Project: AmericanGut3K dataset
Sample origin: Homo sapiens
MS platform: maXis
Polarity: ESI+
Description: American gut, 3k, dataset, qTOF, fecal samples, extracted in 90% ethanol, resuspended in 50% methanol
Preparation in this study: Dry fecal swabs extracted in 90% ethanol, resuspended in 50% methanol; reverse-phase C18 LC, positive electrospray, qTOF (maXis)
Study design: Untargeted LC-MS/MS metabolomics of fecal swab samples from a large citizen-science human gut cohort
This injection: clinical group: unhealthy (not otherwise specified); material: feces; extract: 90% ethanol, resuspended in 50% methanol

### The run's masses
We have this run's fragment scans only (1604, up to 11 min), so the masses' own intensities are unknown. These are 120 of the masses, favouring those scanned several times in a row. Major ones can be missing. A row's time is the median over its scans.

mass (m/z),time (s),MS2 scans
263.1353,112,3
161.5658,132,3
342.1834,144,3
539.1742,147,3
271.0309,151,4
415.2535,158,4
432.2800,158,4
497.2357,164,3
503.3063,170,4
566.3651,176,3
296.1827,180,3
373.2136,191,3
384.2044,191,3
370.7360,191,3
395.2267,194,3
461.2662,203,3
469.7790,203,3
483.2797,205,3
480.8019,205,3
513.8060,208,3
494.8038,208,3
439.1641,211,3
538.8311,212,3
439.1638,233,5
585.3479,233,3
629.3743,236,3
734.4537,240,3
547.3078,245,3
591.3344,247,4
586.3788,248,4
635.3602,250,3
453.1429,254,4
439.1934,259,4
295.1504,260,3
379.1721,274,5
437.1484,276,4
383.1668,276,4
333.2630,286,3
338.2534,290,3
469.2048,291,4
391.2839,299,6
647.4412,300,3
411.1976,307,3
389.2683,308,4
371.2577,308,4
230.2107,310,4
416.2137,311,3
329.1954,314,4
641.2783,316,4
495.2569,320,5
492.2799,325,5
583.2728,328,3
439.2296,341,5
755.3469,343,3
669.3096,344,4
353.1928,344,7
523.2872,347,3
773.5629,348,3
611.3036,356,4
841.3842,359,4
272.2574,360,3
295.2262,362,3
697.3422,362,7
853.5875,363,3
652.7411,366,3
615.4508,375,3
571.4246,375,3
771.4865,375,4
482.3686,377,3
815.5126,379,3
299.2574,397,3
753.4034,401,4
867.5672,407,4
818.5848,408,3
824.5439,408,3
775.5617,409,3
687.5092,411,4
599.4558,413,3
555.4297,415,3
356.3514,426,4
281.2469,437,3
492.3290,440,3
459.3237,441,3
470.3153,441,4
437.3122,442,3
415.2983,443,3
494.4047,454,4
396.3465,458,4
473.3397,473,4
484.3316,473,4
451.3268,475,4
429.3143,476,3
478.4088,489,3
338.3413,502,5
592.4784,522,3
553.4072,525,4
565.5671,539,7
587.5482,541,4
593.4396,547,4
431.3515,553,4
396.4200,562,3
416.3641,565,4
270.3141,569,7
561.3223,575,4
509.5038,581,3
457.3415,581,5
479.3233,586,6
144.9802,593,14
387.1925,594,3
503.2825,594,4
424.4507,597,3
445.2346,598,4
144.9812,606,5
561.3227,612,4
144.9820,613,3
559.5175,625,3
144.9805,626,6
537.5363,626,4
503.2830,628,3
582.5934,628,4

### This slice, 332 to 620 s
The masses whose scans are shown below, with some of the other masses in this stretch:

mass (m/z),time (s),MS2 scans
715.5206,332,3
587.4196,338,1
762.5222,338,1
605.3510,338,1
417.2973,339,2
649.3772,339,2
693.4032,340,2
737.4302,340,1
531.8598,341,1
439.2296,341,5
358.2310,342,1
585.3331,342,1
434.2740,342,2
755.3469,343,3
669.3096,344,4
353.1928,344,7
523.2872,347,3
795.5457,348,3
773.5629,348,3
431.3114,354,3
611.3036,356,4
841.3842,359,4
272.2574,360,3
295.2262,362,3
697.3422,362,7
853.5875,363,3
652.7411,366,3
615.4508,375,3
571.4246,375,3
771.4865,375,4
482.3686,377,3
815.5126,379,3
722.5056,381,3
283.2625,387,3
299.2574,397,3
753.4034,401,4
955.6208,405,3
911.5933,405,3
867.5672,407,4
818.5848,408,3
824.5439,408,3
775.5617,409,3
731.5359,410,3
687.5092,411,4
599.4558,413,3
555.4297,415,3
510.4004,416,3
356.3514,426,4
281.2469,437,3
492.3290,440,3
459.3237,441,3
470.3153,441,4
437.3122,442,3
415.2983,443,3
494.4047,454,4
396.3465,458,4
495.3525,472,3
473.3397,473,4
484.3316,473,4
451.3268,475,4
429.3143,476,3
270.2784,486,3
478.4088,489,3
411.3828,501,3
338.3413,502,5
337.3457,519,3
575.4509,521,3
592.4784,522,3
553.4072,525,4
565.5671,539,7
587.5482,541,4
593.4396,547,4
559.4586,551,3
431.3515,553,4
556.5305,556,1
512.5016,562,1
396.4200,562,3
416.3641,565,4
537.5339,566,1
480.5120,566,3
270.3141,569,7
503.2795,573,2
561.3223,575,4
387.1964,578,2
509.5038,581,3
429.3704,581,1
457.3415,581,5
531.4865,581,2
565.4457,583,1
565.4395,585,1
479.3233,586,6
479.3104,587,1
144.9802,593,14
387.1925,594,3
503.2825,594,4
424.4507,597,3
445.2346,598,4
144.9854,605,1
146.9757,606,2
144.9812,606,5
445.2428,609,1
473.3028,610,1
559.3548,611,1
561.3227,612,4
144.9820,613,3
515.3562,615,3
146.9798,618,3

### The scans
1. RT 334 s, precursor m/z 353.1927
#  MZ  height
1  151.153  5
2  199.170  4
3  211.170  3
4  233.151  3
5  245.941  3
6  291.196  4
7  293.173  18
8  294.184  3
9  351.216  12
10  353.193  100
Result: Best ion formula, uncertain: C17H30NaO6+.

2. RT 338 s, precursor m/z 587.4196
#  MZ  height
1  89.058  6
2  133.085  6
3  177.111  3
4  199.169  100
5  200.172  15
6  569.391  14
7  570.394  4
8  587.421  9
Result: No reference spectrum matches. Formula candidates: C30H59N4O5S+ 0.09.

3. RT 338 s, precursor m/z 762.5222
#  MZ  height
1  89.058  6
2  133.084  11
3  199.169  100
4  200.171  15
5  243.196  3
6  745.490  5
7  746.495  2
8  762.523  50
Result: [M+NH4]+ of C36H72O15, probably CCCCCCCCCC(=O)OCCOCCOCCOCCOCCOCCOCCOCCOCCOCCOCCOCCOCCO. (p = 0.73).
Possible structures for C36H72O15 [M+NH4]+ (probability):
  CCCCCCCCCC(=O)OCCOCCOCCOCCOCCOCCOCCOCCOCCOCCOCCOCCOCCO 0.73
  something else 0.27
Assigned peaks:
  199.169 = C12H23O2+ from *CCOC(=O)CCCCCCCCC
  745.490 = C36H73O15+ (loss of NH3)
  762.523 = precursor

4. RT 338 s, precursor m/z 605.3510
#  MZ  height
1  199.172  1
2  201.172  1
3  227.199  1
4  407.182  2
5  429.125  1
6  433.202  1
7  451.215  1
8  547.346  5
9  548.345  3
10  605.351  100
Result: Ion formula C28H54NaO12+; adduct and structure open. A better scan would help confirm this.

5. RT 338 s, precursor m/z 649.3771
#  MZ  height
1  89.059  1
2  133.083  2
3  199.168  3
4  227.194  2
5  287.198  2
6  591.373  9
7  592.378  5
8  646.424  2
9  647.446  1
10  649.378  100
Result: Best ion formula, uncertain: C30H58NaO13+. A better scan would help confirm this. (p = 0.77).
Assigned peaks:
  89.059 = C4H9O2+
  199.168 = C12H23O2+
  649.378 = precursor

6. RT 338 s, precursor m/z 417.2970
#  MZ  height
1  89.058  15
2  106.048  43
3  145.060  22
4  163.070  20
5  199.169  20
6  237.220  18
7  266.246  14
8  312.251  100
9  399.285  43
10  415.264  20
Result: Ion C21H41N2O6+, likely [M+H]+ of C21H40N2O6; structure open. (p = 0.86).
Possible structures for C21H40N2O6 [M+H]+ (probability):
  CCCCCCCCCCCCCC(O)CC(=O)NCC(=O)NC(CO)C(=O)O (in silico) 0.17
  CC(C)CCCCCCCCCCC(O)CC(=O)NCC(=O)NC(CO)C(=O)O (in silico) 0.04
  something else 0.79
Assigned peaks:
  145.060 = C5H9N2O3+
  199.169 = C12H23O2+
  237.220 = C16H29O+ (loss of C5H12N2O5)
  266.246 = C17H32NO+ (loss of C4H9NO5)
  312.251 = C18H34NO3+ (loss of C3H7NO3)
  399.285 = C21H39N2O5+ (loss of H2O)

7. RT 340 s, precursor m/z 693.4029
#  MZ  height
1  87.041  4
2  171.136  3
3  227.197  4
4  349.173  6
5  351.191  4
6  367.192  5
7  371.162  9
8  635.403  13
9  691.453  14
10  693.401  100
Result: Best ion formula, uncertain: C32H62NaO14+. Another ion of the same compound would help confirm this.

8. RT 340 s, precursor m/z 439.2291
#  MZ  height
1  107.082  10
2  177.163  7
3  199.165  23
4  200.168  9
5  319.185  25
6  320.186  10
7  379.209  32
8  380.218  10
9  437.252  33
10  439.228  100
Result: Ion formula C21H36NaO8+; adduct and structure open. A better scan would help confirm this.

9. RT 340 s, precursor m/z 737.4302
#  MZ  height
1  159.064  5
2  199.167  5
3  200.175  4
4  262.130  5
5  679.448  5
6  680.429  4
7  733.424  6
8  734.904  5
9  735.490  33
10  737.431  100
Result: Ion formula C34H66NaO15+; adduct and structure open. Another ion of the same compound would help confirm this.

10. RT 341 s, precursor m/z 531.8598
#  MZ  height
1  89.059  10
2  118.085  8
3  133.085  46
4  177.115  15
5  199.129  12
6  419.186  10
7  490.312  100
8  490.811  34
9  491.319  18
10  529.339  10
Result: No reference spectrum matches. Formula: undetermined. Fragments with one fitting formula: 89.059 C4H9O2+.

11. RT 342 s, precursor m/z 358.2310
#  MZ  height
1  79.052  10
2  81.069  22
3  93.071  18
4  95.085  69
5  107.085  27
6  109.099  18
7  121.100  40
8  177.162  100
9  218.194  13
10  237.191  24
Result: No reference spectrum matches. Formula: undetermined. Fragments with one fitting formula: 121.100 C9H13+, 107.085 C8H11+, 95.085 C7H11+, 81.069 C6H9+.

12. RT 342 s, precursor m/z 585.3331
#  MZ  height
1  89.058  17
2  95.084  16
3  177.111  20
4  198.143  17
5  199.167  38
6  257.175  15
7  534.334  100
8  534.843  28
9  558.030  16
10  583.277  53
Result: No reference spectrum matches. Formula: undetermined.

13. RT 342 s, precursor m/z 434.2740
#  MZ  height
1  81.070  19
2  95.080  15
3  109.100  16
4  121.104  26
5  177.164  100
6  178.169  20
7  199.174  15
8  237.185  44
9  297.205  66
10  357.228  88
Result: Ion C21H40NO8+, likely [M+NH4]+ of C21H36O8; structure open. A better scan would help confirm this. (p = 0.92).
Possible structures for C21H36O8 [M+NH4]+ (probability):
  [7-acetyloxy-4,4-bis(3-acetyloxypropyl)heptyl] acetate, CC(=O)OCCCC(CCCOC(C)=O)(CCCOC(C)=O)CCCOC(C)=O 0.18
  [(2S,3S,4R)-2,3,4-triacetyloxytridecyl] acetate, CCCCCCCCCC(OC(C)=O)C(OC(C)=O)C(COC(C)=O)OC(C)=O 0.03
  something else 0.79
Assigned peaks:
  81.070 = C6H9+
  177.164 = C13H21+
  237.185 = C15H25O2+ (loss of C6H15NO6)
  297.205 = C17H29O4+ (loss of C4H11NO4)
  357.228 = C19H33O6+ (loss of C2H7NO2)

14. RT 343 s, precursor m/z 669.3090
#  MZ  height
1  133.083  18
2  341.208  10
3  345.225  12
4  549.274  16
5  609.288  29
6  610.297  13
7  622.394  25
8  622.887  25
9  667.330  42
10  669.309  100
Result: Best ion formula, uncertain: C31H50NaO14+. A better scan would help confirm this.

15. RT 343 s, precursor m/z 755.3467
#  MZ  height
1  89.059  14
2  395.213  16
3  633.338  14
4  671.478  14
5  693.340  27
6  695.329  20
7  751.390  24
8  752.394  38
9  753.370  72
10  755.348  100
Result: Best ion formula, uncertain: C35H56NaO16+. Another ion of the same compound would help confirm this.

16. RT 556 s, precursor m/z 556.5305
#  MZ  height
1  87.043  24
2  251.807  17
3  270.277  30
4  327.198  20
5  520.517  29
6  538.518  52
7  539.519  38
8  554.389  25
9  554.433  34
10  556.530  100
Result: Ion formula C34H70NO4+; adduct and structure open. Much of the strong signal is not assigned to this ion.

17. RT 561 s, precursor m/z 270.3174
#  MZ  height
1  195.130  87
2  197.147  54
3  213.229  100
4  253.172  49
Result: Best ion formula, uncertain: C18H40N+. A better scan would help confirm this.

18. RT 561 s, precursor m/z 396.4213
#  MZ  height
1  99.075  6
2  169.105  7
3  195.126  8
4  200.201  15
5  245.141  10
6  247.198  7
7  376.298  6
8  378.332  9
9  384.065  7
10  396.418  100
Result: Best ion formula, uncertain: C26H54NO+. A better scan would help confirm this.

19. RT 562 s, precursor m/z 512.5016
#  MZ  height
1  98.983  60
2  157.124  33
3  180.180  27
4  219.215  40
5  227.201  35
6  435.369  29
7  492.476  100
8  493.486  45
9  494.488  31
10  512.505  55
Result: Ion formula C32H66NO3+; adduct and structure open. A better scan would help confirm this. Much of the strong signal is not assigned to this ion.

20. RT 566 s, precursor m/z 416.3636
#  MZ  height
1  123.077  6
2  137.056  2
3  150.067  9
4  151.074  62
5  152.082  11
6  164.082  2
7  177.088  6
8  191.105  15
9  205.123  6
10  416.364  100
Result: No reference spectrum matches. Formula candidates: C26H46N3O+ 0.19.

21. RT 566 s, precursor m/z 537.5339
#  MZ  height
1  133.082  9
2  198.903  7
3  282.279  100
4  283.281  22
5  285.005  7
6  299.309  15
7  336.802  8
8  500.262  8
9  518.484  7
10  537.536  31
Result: Best ion formula, uncertain: C34H69N2O2+. (p = 0.58).
Possible structures for C34H68N2O2 [M+H]+ (probability):
  N-[2-(hexadecanoylamino)ethyl]hexadecanamide, CCCCCCCCCCCCCCCC(=O)NCCNC(=O)CCCCCCCCCCCCCCC 0.38
  something else 0.62
Assigned peaks:
  282.279 = C18H36NO+
  537.536 = precursor

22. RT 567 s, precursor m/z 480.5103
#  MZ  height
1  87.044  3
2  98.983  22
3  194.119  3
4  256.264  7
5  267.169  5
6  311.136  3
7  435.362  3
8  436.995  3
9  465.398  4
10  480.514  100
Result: Best ion formula, uncertain: C32H66NO+. A better scan would help confirm this.

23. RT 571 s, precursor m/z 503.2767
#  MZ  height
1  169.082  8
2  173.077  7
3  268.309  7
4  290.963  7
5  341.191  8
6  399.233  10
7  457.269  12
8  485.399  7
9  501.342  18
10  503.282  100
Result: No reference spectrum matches. Formula: undetermined. Neutral losses: CH2O2 to 457.269.

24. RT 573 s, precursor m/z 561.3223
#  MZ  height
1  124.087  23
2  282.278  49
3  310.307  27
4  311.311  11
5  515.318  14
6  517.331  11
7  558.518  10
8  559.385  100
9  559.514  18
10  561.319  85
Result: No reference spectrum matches. Formula: undetermined. Neutral losses: CO2 to 517.331, CH2O2 to 515.318.

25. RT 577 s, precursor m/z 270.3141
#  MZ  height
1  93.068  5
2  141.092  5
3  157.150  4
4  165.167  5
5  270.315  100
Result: Best ion formula, uncertain: C18H40N+. A better scan would help confirm this.

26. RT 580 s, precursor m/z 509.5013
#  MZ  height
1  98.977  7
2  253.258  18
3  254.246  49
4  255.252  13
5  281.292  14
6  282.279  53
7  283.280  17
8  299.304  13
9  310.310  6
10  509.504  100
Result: Best ion formula, uncertain: C32H65N2O2+. A better scan would help confirm this. (p = 0.76).
Assigned peaks:
  254.246 = C16H32NO+
  282.279 = C18H36NO+
  299.304 = C18H39N2O+
  310.310 = C20H40NO+ (loss of C12H25NO)
  509.504 = precursor

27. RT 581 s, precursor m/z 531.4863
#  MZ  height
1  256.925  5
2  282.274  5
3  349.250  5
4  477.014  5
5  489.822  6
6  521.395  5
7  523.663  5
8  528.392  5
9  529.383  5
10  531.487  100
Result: Ion formula C32H64N2NaO2+; adduct and structure open. Another ion of the same compound would help confirm this.

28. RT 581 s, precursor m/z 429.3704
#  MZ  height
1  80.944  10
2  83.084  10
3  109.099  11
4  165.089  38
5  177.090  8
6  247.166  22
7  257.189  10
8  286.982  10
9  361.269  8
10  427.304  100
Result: Ion formula C29H49O2+; adduct and structure open. A better scan would help confirm this. Much of the strong signal is not assigned to this ion.

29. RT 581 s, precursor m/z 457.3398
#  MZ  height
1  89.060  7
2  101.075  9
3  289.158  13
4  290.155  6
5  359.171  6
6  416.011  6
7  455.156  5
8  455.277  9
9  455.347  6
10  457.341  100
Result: Best ion formula, uncertain: C28H45N2O3+. A better scan would help confirm this.

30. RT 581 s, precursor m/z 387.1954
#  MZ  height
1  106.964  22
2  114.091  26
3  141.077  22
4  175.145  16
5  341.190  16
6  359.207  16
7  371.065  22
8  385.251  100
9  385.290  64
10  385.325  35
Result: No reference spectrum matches. Formula: undetermined. Neutral losses: CH2O2 to 341.190. Fragments with one fitting formula: 114.091 C6H12NO+.

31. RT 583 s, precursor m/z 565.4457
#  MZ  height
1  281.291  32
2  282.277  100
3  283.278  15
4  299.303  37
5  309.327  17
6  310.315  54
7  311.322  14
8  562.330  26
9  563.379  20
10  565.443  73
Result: Best ion formula, uncertain: C32H62NaO6+. Another ion of the same compound would help confirm this. Much of the strong signal is not assigned to this ion.

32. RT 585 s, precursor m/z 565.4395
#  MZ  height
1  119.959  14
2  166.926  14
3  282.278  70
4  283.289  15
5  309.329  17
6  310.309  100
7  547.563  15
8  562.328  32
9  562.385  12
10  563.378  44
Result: Best ion formula, uncertain: C32H62NaO6+. Another ion of the same compound would help confirm this. Much of the strong signal is not assigned to this ion.

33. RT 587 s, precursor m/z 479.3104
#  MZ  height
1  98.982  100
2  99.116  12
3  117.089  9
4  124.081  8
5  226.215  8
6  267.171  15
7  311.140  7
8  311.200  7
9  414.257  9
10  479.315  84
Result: Best ion formula, uncertain: C24H48O7P+. A better scan would help confirm this.

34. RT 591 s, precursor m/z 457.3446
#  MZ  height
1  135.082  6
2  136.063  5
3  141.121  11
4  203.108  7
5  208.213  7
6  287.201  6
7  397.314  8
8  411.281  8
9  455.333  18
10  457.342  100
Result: Best ion formula, uncertain: C28H45N2O3+. A better scan would help confirm this.

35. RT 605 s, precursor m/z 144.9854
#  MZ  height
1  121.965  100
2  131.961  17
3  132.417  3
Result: Best ion formula, uncertain: C5H2N2NaS+. Much of the strong signal is not assigned to this ion.

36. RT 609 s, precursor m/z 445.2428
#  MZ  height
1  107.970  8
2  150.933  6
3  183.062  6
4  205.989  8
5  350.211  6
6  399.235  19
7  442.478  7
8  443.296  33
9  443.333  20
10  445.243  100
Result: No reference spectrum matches. Formula: undetermined. Neutral losses: CH2O2 to 399.235.

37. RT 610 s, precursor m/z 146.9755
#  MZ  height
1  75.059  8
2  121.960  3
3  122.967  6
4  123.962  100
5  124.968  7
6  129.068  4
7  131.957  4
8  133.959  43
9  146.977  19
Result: Reads as inorganic or metal-containing ion. (p = 0.80)

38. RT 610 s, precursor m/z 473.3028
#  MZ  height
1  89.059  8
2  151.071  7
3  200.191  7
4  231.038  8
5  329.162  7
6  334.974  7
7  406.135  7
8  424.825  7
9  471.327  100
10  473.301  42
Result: Best ion formula, uncertain: C25H46O6P+. Much of the strong signal is not assigned to this ion.

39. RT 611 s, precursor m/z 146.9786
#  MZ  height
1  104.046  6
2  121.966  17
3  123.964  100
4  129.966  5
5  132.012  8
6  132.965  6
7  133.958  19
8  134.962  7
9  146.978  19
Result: Reads as inorganic or metal-containing ion. (p = 0.80)

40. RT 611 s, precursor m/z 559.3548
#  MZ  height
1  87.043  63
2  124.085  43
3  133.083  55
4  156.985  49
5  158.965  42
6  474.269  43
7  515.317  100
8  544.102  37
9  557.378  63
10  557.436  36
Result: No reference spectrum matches. Formula: undetermined. Fragments with one fitting formula: 87.043 C4H7O2+.

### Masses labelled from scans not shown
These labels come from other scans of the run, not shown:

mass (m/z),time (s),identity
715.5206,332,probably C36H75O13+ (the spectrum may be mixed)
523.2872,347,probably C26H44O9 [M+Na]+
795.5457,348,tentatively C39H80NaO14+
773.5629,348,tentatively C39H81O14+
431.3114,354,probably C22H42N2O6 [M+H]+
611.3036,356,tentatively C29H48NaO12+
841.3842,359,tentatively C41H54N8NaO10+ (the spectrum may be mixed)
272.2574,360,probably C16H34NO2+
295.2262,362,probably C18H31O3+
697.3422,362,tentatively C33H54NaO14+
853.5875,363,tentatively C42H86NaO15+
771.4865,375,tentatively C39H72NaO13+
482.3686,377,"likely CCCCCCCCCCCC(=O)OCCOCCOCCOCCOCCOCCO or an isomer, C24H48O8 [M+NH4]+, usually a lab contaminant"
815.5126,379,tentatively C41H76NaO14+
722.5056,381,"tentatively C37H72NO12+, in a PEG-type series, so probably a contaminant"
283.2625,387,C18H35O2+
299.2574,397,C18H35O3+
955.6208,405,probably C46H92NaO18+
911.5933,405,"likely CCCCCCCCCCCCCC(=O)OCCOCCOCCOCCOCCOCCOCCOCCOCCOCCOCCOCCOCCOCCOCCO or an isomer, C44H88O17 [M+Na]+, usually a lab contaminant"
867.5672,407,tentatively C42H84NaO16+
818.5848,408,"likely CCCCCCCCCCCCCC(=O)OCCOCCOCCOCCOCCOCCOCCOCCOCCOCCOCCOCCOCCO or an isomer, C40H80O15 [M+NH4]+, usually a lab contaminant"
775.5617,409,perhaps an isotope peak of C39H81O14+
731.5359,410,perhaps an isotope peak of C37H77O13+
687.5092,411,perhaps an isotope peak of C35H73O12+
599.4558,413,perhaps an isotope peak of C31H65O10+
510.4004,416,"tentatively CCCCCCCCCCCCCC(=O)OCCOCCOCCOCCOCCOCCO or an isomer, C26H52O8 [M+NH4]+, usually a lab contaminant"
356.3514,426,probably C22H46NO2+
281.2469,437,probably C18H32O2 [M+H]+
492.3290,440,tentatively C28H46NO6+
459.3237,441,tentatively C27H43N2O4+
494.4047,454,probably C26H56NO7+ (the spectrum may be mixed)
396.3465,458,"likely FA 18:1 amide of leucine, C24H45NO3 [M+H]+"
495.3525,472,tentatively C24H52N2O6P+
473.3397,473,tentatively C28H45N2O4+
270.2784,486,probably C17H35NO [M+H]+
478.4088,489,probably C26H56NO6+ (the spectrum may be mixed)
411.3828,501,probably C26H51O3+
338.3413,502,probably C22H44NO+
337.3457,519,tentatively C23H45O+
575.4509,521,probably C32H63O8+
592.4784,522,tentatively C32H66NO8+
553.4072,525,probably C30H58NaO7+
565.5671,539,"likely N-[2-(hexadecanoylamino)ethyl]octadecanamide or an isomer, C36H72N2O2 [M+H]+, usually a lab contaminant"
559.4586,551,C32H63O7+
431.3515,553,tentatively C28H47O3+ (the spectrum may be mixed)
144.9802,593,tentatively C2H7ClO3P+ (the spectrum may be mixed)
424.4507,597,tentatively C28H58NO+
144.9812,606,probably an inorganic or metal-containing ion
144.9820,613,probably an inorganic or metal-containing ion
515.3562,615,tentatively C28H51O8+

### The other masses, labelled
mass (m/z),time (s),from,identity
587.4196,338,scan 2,unassigned
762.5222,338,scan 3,"likely CCCCCCCCCC(=O)OCCOCCOCCOCCOCCOCCOCCOCCOCCOCCOCCOCCOCCO, C36H72O15 [M+NH4]+, usually a lab contaminant"
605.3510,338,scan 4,probably C28H54NaO12+
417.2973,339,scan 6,probably C21H40N2O6 [M+H]+
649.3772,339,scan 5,tentatively C30H58NaO13+
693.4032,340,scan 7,tentatively C32H62NaO14+
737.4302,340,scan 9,probably C34H66NaO15+
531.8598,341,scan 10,unassigned
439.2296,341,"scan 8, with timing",probably [M+Na]+ of the molecule that gives 434.2740 (C21H36O8)
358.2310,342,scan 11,unassigned
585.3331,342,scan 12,unassigned
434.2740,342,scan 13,probably C21H36O8 [M+NH4]+
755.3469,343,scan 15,tentatively C35H56NaO16+
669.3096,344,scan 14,tentatively C31H50NaO14+
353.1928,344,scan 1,tentatively C17H30NaO6+
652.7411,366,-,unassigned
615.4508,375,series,"probably a PEG-type polymer or detergent, one of a series 44.026 Da apart in neutral mass"
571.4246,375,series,"probably a PEG-type polymer or detergent, one of a series 44.026 Da apart in neutral mass"
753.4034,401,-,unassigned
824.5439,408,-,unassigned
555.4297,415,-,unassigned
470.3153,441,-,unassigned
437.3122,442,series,"probably a PEG-type polymer or detergent, one of a series 44.026 Da apart in neutral mass"
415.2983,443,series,"probably a PEG-type polymer or detergent, one of a series 44.026 Da apart in neutral mass"
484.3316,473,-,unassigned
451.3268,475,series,"probably a PEG-type polymer or detergent, one of a series 44.026 Da apart in neutral mass"
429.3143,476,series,"probably a PEG-type polymer or detergent, one of a series 44.026 Da apart in neutral mass"
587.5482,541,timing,"probably [M+Na]+ of the molecule that gives 565.5671 (likely N-[2-(hexadecanoylamino)ethyl]octadecanamide or an isomer), usually a lab contaminant"
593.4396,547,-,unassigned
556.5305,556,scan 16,probably C34H70NO4+ (the spectrum may be mixed)
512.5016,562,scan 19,probably C32H66NO3+ (the spectrum may be mixed)
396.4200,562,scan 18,tentatively C26H54NO+
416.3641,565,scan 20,unassigned
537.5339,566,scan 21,tentatively C34H69N2O2+
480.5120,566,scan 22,tentatively C32H66NO+
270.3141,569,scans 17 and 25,tentatively C18H40N+
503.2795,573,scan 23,unassigned
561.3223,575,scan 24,unassigned
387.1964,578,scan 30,unassigned
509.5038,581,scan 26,tentatively C32H65N2O2+
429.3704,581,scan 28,probably C29H49O2+ (the spectrum may be mixed)
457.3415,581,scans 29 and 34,tentatively C28H45N2O3+
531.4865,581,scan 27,probably C32H64N2NaO2+
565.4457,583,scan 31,tentatively C32H62NaO6+ (the spectrum may be mixed)
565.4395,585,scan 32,tentatively C32H62NaO6+ (the spectrum may be mixed)
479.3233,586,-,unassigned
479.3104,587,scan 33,tentatively C24H48O7P+
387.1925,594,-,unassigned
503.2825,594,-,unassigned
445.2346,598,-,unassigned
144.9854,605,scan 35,tentatively C5H2N2NaS+ (the spectrum may be mixed)
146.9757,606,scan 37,probably an inorganic or metal-containing ion
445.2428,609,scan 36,unassigned
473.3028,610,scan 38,tentatively C25H46O6P+ (the spectrum may be mixed)
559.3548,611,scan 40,unassigned
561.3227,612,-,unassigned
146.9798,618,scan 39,probably an inorganic or metal-containing ion

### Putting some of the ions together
- At 342 s, 2 masses probably come from one molecule, C21H36O8: 434.2740 [M+NH4]+ and 439.2296 [M+Na]+.
- At 539 s, 2 masses probably come from one molecule, likely N-[2-(hexadecanoylamino)ethyl]octadecanamide or an isomer (C36H72N2O2), usually a lab contaminant: 565.5671 [M+H]+ and 587.5482 [M+Na]+.